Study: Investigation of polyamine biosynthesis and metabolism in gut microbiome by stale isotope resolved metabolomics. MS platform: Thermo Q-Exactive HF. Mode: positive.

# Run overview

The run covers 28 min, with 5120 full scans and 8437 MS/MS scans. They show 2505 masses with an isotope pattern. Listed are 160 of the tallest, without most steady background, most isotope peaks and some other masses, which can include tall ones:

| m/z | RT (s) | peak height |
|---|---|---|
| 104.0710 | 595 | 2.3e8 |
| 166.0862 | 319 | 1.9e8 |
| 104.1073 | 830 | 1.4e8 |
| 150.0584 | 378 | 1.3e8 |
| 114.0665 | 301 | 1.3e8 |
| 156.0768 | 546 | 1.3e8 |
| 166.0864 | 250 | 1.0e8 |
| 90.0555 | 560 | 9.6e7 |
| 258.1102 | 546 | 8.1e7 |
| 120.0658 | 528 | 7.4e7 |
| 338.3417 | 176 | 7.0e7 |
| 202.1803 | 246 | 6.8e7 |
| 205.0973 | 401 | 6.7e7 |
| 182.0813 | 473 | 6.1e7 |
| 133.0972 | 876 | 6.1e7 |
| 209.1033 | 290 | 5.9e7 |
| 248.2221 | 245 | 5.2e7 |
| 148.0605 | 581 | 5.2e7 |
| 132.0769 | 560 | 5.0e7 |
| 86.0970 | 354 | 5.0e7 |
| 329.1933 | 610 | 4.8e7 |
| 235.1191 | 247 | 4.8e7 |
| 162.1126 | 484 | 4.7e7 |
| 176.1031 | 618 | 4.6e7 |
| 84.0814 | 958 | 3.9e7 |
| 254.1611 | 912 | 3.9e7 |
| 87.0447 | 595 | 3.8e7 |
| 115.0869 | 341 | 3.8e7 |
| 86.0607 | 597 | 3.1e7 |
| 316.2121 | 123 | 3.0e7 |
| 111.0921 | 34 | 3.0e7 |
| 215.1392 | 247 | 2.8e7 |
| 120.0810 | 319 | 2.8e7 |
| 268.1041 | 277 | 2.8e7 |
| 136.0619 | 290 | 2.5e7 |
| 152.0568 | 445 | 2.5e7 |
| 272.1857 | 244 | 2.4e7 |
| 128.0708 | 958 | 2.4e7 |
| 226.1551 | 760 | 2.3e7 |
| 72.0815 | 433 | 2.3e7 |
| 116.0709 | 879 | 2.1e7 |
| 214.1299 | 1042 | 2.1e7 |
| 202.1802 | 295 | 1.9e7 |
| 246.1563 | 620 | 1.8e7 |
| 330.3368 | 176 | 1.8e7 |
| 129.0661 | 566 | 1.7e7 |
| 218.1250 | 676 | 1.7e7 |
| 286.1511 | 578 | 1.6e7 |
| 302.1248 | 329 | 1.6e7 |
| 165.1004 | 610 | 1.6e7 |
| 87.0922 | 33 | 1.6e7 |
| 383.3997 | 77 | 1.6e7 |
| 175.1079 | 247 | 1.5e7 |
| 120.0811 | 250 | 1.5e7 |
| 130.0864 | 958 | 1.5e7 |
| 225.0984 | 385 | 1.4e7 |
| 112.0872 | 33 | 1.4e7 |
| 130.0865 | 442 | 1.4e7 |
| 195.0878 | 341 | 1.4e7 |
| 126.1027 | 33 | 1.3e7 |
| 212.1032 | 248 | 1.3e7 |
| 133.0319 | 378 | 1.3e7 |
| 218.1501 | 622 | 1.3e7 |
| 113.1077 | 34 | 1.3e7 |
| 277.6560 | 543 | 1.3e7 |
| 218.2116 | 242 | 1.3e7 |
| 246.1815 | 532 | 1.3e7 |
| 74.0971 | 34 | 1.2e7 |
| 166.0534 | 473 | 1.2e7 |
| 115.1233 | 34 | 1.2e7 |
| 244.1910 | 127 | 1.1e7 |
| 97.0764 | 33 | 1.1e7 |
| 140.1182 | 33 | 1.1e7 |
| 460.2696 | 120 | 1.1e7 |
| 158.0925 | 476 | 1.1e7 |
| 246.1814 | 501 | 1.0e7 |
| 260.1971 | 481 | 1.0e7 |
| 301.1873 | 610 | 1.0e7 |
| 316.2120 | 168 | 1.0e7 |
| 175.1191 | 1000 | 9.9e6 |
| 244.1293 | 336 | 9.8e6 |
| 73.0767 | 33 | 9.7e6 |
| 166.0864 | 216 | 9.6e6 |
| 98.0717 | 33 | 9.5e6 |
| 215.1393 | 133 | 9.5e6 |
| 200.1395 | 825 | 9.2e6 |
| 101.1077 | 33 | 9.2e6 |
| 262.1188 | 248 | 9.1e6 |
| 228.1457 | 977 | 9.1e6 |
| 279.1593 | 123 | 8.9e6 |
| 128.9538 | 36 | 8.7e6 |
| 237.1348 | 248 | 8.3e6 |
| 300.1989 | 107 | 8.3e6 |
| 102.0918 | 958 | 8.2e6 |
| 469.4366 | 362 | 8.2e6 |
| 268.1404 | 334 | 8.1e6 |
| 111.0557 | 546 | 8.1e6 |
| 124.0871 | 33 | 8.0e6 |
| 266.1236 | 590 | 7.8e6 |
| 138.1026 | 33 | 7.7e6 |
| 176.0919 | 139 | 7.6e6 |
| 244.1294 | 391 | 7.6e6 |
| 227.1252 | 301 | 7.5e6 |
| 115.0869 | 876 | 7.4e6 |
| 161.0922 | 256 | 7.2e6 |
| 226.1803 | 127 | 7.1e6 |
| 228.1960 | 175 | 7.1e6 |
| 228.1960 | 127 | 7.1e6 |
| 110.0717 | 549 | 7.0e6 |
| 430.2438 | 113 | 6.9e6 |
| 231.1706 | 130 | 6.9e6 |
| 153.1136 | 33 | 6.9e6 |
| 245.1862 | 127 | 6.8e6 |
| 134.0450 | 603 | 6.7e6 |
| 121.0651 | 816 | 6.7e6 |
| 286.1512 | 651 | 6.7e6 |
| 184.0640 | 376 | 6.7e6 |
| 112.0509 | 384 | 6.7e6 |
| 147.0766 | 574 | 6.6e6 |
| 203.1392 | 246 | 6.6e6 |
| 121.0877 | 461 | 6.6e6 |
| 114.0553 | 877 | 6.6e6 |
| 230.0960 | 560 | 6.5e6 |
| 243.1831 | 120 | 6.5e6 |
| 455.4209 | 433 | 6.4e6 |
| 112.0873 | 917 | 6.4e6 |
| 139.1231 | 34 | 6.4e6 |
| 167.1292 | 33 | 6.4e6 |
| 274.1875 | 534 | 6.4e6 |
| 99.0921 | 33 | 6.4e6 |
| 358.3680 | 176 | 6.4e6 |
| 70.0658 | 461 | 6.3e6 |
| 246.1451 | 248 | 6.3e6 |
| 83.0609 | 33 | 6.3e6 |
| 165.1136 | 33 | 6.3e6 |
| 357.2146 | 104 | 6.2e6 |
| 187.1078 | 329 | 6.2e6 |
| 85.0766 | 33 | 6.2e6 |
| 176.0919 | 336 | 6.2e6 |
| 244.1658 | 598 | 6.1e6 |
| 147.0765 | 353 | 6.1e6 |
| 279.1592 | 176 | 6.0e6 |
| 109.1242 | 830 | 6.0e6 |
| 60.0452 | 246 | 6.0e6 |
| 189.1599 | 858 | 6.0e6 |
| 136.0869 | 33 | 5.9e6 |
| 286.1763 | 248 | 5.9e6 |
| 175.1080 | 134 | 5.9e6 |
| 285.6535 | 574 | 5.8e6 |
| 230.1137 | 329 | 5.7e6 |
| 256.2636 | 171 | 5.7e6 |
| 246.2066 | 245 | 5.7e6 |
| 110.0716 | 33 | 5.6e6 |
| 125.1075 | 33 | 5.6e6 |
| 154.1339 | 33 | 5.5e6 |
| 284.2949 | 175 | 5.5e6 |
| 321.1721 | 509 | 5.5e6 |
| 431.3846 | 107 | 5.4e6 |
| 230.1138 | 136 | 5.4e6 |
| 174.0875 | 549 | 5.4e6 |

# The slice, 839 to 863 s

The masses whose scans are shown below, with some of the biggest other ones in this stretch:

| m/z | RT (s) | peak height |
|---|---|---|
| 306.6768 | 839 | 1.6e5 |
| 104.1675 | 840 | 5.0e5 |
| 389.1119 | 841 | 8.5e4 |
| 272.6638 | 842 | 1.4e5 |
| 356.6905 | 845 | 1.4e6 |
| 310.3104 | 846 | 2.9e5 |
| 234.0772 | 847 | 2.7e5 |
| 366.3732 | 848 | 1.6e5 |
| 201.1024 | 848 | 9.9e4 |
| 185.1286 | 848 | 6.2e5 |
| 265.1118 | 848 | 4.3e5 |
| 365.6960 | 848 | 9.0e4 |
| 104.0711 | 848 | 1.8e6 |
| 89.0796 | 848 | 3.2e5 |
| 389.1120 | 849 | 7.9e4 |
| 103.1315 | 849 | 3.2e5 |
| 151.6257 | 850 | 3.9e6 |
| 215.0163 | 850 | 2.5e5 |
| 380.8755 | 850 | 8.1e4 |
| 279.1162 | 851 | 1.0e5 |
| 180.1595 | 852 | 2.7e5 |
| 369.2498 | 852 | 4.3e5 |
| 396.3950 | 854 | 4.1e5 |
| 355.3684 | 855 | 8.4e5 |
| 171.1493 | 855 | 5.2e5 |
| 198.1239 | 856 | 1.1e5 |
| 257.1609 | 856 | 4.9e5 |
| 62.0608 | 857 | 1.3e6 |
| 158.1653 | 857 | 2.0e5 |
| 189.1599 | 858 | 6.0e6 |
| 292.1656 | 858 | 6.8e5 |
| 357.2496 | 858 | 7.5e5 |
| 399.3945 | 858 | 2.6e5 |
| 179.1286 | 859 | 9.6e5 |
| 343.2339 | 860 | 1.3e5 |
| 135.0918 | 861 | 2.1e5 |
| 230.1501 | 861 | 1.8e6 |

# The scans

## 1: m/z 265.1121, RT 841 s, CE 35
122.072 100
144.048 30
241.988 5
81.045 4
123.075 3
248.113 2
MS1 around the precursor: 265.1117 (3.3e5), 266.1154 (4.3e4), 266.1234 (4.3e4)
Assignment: Composition C12H17N4OS+; not identified further. Estimated probability 1.00. Class: Diazines.
Peak assignments: 81.045 C4H5N2+ loss of C8H12N2OS; 122.072 C6H8N3+ loss of C6H9NOS; 144.048 C6H10NOS+ loss of C6H7N3

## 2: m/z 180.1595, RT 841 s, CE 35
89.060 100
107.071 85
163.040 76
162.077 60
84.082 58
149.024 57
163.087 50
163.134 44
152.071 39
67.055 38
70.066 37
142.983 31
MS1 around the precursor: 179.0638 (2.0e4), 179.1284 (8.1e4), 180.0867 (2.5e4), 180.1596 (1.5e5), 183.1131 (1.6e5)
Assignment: Best ion formula, uncertain: C8H22NO3+. Estimated probability 0.83.
Peak assignments: 67.055 C5H7+; 70.066 C4H8N+; 84.082 C5H10N+; 89.060 C4H9O2+; 107.071 C4H11O3+ loss of C4H11N; 163.134 C8H19O3+ loss of NH3

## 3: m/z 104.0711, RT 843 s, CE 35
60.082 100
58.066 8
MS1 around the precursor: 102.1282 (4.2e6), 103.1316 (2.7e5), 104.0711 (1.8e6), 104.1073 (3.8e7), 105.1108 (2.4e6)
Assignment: Likely formula C4H9NO2 ([M+H]+, ion C4H10NO2+). Estimated probability 0.74. The spectrum may be mixed.
Peak assignments: 58.066 C3H8N+ loss of CH2O2; 60.082 C3H10N+ loss of CO2

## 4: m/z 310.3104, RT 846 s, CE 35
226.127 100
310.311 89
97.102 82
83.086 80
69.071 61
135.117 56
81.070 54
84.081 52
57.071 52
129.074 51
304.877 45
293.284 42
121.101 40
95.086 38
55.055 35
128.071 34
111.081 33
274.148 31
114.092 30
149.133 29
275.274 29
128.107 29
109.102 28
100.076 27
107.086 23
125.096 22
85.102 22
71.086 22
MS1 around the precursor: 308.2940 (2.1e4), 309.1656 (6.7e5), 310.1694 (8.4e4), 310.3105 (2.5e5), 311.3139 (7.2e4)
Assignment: Composition C20H40NO+; not identified further. Estimated probability 0.99.
Peak assignments: 55.055 C4H7+; 57.071 C4H9+; 69.071 C5H9+; 71.086 C5H11+; 81.070 C6H9+; 83.086 C6H11+; 84.081 C5H10N+; 85.102 C6H13+; 95.086 C7H11+; 97.102 C7H13+; 100.076 C5H10NO+; 107.086 C8H11+; 109.102 C8H13+; 111.081 C7H11O+ loss of C13H29N; 114.092 C6H12NO+ loss of C14H28; 121.101 C9H13+; 125.096 C8H13O+ loss of C12H27N; 128.107 C7H14NO+ loss of C13H26; 135.117 C10H15+; 149.133 C11H17+; 275.274 C20H35+ loss of H2O + NH3; 310.311 precursor

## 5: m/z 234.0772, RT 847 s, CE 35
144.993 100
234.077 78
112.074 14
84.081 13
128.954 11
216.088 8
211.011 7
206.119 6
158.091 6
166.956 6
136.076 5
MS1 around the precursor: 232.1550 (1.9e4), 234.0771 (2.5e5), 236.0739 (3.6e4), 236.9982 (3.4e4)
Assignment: Likely formula C7H17NO4S ([M+Na]+, ion C7H17NNaO4S+). Estimated probability 0.83. Class: Organic sulfonic acids and derivatives.
Possible structures for C7H17NO4S [M+Na]+ (probability): C[N+](C)(CCO)CCCS(=O)(=O)[O-] 31%; not listed 69%
Peak assignments: 84.081 C5H10N+; 112.074 C4H11NNaO+ loss of C3H6O3S; 144.993 C3H6NaO3S+ loss of C4H11NO; 234.077 precursor

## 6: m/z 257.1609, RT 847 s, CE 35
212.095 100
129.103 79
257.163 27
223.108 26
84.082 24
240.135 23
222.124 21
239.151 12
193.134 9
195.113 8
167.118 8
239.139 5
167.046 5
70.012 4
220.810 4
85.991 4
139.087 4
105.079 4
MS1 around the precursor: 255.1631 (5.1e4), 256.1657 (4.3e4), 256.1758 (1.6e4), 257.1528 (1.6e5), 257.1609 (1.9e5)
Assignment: Composition C11H21N4O3+; not identified further. Estimated probability 0.99. Class: Carboxylic acids and derivatives.
Possible structures (probability): NCCCCC1NC(=O)C(CCC(N)=O)NC1=O as [M+H]+ (in silico) 6%; NC(=O)CCC(N)C(=O)NC1CCCCNC1=O as [M+H]+ (in silico) 5%; Gln-Lys, NCCCCC(NC(=O)C(N)CCC(N)=O)C(=O)O as [M+H-H2O]+ 4%; not listed 85%
Peak assignments: 84.082 C5H10N+ loss of C6H11N3O3; 129.103 C6H13N2O+ loss of C5H8N2O2; 139.087 C7H11N2O+ loss of C4H10N2O2; 167.118 C9H15N2O+ loss of C2H6N2O2; 195.113 C10H15N2O2+ loss of CH6N2O; 222.124 C11H16N3O2+ loss of H2O + NH3; 239.151 C11H19N4O2+ loss of H2O; 240.135 C11H18N3O3+ loss of NH3; 257.163 precursor

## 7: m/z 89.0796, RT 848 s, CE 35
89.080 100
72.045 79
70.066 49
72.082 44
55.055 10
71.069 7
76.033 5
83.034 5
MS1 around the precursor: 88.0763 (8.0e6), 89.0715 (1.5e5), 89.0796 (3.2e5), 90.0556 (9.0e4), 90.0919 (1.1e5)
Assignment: Unassigned. The spectrum may be mixed.

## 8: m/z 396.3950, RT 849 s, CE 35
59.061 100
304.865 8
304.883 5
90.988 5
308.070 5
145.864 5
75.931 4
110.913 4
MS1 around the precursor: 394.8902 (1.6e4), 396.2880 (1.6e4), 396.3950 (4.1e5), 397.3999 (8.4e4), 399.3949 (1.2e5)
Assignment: Best ion formula, uncertain: C24H50N3O+. This ion alone may not settle the call. Estimated probability 0.87.
Peak assignments: 59.061 C2H7N2+

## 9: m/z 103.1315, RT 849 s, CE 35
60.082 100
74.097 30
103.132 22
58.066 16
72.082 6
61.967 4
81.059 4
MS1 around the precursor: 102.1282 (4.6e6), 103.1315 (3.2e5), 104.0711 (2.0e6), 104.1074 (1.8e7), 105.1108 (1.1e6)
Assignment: No annotation.

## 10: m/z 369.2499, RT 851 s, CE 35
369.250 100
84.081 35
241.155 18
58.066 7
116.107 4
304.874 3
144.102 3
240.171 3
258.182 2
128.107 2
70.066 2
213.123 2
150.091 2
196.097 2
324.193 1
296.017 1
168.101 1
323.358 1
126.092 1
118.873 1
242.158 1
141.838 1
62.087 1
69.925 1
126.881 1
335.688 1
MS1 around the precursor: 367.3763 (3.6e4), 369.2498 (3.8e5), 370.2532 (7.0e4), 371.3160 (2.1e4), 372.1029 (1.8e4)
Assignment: Best ion formula, uncertain: C18H33N4O4+. Estimated probability 0.81.
Peak assignments: 58.066 C3H8N+; 70.066 C4H8N+; 84.081 C5H10N+; 116.107 C6H14NO+; 128.107 C7H14NO+; 144.102 C7H14NO2+; 150.091 C9H12NO+; 196.097 C10H14NO3+ loss of C8H19N3O; 240.171 C12H22N3O2+ loss of C6H11NO2; 241.155 C12H21N2O3+ loss of C6H12N2O; 258.182 C12H24N3O3+ loss of C6H9NO; 324.193 C16H26N3O4+ loss of C2H7N; 369.250 precursor

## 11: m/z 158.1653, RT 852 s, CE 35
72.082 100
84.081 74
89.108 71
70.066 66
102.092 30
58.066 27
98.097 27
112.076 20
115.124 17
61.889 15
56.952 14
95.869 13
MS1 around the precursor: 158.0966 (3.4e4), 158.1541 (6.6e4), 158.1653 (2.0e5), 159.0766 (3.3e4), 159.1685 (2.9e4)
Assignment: Likely formula C8H19N3 ([M+H]+, ion C8H20N3+). Estimated probability 0.94.
Possible structures for C8H19N3 [M+H]+ (probability): NCC=CCNCCCCN (in silico) 15%; CNCCCNCC=CCN (in silico) 3%; not listed 82%
Peak assignments: 58.066 C3H8N+ loss of C5H12N2; 70.066 C4H8N+ loss of C4H12N2; 72.082 C4H10N+ loss of C4H10N2; 84.081 C5H10N+ loss of C3H10N2; 89.108 C4H13N2+ loss of C4H7N; 98.097 C6H12N+ loss of C2H8N2; 115.124 C6H15N2+ loss of C2H5N

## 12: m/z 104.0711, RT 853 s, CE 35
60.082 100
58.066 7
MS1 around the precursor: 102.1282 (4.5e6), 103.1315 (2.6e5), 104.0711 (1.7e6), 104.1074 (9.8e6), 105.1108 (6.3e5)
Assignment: Likely formula C4H9NO2 ([M+H]+, ion C4H10NO2+). Estimated probability 0.74. The spectrum may be mixed.
Peak assignments: 58.066 C3H8N+ loss of CH2O2; 60.082 C3H10N+ loss of CO2

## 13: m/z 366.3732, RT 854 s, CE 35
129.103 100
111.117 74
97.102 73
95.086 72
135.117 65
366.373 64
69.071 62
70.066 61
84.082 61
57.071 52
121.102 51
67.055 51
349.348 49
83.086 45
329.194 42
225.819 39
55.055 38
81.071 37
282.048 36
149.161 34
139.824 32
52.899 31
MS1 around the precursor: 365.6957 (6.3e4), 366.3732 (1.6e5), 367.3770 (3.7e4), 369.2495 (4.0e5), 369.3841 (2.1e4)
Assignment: Best ion formula, uncertain: C24H48NO+. Estimated probability 0.69.
Peak assignments: 55.055 C4H7+; 57.071 C4H9+; 67.055 C5H7+; 69.071 C5H9+; 70.066 C4H8N+; 81.071 C6H9+; 83.086 C6H11+; 84.082 C5H10N+; 95.086 C7H11+; 97.102 C7H13+; 111.117 C8H15+; 121.102 C9H13+; 135.117 C10H15+; 349.348 C24H45O+ loss of NH3; 366.373 precursor

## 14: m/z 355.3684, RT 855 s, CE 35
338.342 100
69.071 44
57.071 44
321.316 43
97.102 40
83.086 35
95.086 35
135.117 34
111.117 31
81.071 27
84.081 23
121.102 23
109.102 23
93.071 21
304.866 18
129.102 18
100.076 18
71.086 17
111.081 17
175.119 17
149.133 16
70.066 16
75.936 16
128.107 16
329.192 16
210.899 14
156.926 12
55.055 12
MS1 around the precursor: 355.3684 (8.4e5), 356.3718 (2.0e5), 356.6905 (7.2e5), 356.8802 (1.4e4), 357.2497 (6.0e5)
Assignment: Likely formula C22H43NO ([M+NH4]+, ion C22H47N2O+). Estimated probability 0.94.
Peak assignments: 55.055 C4H7+; 57.071 C4H9+; 69.071 C5H9+; 70.066 C4H8N+; 71.086 C5H11+; 81.071 C6H9+; 83.086 C6H11+; 84.081 C5H10N+; 93.071 C7H9+; 95.086 C7H11+; 97.102 C7H13+; 100.076 C5H10NO+; 109.102 C8H13+; 111.081 C7H11O+; 111.117 C8H15+; 121.102 C9H13+; 128.107 C7H14NO+; 129.102 C6H13N2O+; 135.117 C10H15+; 149.133 C11H17+; 338.342 C22H44NO+ loss of NH3

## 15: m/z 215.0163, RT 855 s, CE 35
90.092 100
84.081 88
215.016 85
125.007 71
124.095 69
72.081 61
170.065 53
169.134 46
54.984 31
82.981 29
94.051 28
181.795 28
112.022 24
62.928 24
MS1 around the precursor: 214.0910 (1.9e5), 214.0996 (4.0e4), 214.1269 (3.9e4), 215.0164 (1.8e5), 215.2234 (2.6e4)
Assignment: Unknown.

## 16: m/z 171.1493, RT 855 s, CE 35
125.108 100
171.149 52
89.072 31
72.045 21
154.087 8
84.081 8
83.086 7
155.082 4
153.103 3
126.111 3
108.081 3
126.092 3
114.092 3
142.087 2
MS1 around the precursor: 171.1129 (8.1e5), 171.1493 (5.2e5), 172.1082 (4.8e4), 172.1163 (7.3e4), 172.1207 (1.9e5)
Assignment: Likely formula C9H18N2O ([M+H]+, ion C9H19N2O+). Estimated probability 0.82. The spectrum may be mixed.
Peak assignments: 72.045 C3H6NO+ loss of C6H13N; 83.086 C6H11+ loss of C3H8N2O; 84.081 C5H10N+ loss of C4H9NO; 89.072 C3H9N2O+ loss of C6H10; 125.108 C7H13N2+ loss of C2H6O; 171.149 precursor

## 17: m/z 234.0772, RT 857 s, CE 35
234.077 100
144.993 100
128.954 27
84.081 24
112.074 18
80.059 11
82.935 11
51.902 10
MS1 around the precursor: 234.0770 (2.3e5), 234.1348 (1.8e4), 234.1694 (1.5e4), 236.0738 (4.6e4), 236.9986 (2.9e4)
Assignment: Likely formula C7H17NO4S ([M+Na]+, ion C7H17NNaO4S+). Estimated probability 0.81. Class: Organic sulfonic acids and derivatives.
Possible structures for C7H17NO4S [M+Na]+ (probability): C[N+](C)(CCO)CCCS(=O)(=O)[O-] 30%; not listed 70%
Peak assignments: 84.081 C5H10N+; 112.074 C4H11NNaO+ loss of C3H6O3S; 144.993 C3H6NaO3S+ loss of C4H11NO; 234.077 precursor

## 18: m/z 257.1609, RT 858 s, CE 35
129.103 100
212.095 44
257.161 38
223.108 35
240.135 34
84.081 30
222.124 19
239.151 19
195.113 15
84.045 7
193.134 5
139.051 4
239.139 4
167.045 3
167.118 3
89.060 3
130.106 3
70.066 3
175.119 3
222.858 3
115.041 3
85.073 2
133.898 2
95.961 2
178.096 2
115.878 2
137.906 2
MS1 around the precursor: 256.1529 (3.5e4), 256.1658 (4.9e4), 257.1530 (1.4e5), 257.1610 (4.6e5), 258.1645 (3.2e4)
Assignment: Composition C11H21N4O3+; not identified further. Estimated probability 0.99.
Possible structures (probability): NCCCCC1NC(=O)C(CCC(N)=O)NC1=O as [M+H]+ (in silico) 6%; NC(=O)CCC(N)C(=O)NC1CCCCNC1=O as [M+H]+ (in silico) 5%; Gln-Lys, NCCCCC(NC(=O)C(N)CCC(N)=O)C(=O)O as [M+H-H2O]+ 4%; not listed 85%
Peak assignments: 84.045 C4H6NO+ loss of C7H15N3O2; 84.081 C5H10N+ loss of C6H11N3O3; 129.103 C6H13N2O+ loss of C5H8N2O2; 139.051 C6H7N2O2+ loss of C5H14N2O; 195.113 C10H15N2O2+ loss of CH6N2O; 222.124 C11H16N3O2+ loss of H2O + NH3; 239.151 C11H19N4O2+ loss of H2O; 240.135 C11H18N3O3+ loss of NH3; 257.161 precursor

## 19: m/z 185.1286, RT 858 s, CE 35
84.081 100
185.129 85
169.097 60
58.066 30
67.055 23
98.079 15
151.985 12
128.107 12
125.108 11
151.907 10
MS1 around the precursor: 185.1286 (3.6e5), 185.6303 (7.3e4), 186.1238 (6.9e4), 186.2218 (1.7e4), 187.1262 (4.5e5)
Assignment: Likely formula C9H16N2O2 ([M+H]+, ion C9H17N2O2+). Estimated probability 0.81.
Peak assignments: 58.066 C3H8N+ loss of C6H9NO2; 67.055 C5H7+ loss of C4H10N2O2; 84.081 C5H10N+ loss of C4H7NO2; 125.108 C7H13N2+ loss of C2H4O2; 128.107 C7H14NO+ loss of C2H3NO; 169.097 C8H13N2O2+ loss of CH4; 185.129 precursor

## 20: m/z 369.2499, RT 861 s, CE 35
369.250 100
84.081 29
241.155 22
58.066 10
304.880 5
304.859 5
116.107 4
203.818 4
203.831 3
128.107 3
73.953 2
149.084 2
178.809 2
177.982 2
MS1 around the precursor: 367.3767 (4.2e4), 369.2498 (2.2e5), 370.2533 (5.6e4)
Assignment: Comes out with scan 19, and together they fit one molecule, C9H16N2O2, as [M+H]+ there and [2M+H]+ here. So this ion is probably C18H33N4O4+.
Peak assignments: 58.066 C3H8N+; 84.081 C5H10N+; 116.107 C6H14NO+; 128.107 C7H14NO+; 241.155 C12H21N2O3+ loss of C6H12N2O; 369.250 precursor

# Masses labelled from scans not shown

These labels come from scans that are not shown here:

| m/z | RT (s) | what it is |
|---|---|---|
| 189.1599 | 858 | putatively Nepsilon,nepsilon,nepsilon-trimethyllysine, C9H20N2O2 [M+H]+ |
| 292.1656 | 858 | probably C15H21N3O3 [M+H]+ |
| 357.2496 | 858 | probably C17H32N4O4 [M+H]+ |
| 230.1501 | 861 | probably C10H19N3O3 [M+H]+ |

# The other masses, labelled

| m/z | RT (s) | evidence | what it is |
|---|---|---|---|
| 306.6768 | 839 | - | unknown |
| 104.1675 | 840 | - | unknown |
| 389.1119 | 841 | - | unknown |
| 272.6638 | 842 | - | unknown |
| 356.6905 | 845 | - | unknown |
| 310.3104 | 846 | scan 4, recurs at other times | C20H40NO+ (perhaps background, or a peak's tail) |
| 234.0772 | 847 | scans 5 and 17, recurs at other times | probably C7H17NO4S [M+Na]+ (perhaps background, or a peak's tail) |
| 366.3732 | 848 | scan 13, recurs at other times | tentatively C24H48NO+ (perhaps background, or a peak's tail) |
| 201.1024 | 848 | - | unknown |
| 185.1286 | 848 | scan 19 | probably C9H16N2O2 [M+H]+ |
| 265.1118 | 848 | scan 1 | C12H17N4OS+ |
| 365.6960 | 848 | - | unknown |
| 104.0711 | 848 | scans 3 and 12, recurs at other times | probably C4H9NO2 [M+H]+ (the spectrum may be mixed) (perhaps background, or a peak's tail) |
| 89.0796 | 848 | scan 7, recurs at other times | unknown (perhaps background, or a peak's tail) |
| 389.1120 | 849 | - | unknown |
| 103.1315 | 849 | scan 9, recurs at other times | unknown (perhaps background, or a peak's tail) |
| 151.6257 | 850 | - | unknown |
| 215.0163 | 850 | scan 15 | unknown |
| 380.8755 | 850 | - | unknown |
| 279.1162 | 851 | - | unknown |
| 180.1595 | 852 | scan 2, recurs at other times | tentatively C8H22NO3+ (perhaps background, or a peak's tail) |
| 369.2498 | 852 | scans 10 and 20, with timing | probably [2M+H]+ of the molecule that gives 185.1286 (C9H16N2O2) |
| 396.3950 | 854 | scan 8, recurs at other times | tentatively C24H50N3O+ (perhaps background, or a peak's tail) |
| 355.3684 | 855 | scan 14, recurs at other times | probably C22H43NO [M+NH4]+ (perhaps background, or a peak's tail) |
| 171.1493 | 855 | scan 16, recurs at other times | probably C9H18N2O [M+H]+ (the spectrum may be mixed) (perhaps background, or a peak's tail) |
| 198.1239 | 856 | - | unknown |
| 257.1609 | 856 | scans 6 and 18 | C11H21N4O3+ |
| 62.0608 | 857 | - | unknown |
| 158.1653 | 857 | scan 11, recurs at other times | probably C8H19N3 [M+H]+ (perhaps background, or a peak's tail) |
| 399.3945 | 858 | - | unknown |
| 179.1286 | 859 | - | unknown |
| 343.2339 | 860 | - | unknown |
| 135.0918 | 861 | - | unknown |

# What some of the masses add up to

- At 848 s, 2 masses probably come from one molecule, C9H16N2O2: 185.1286 [M+H]+ and 369.2498 [2M+H]+.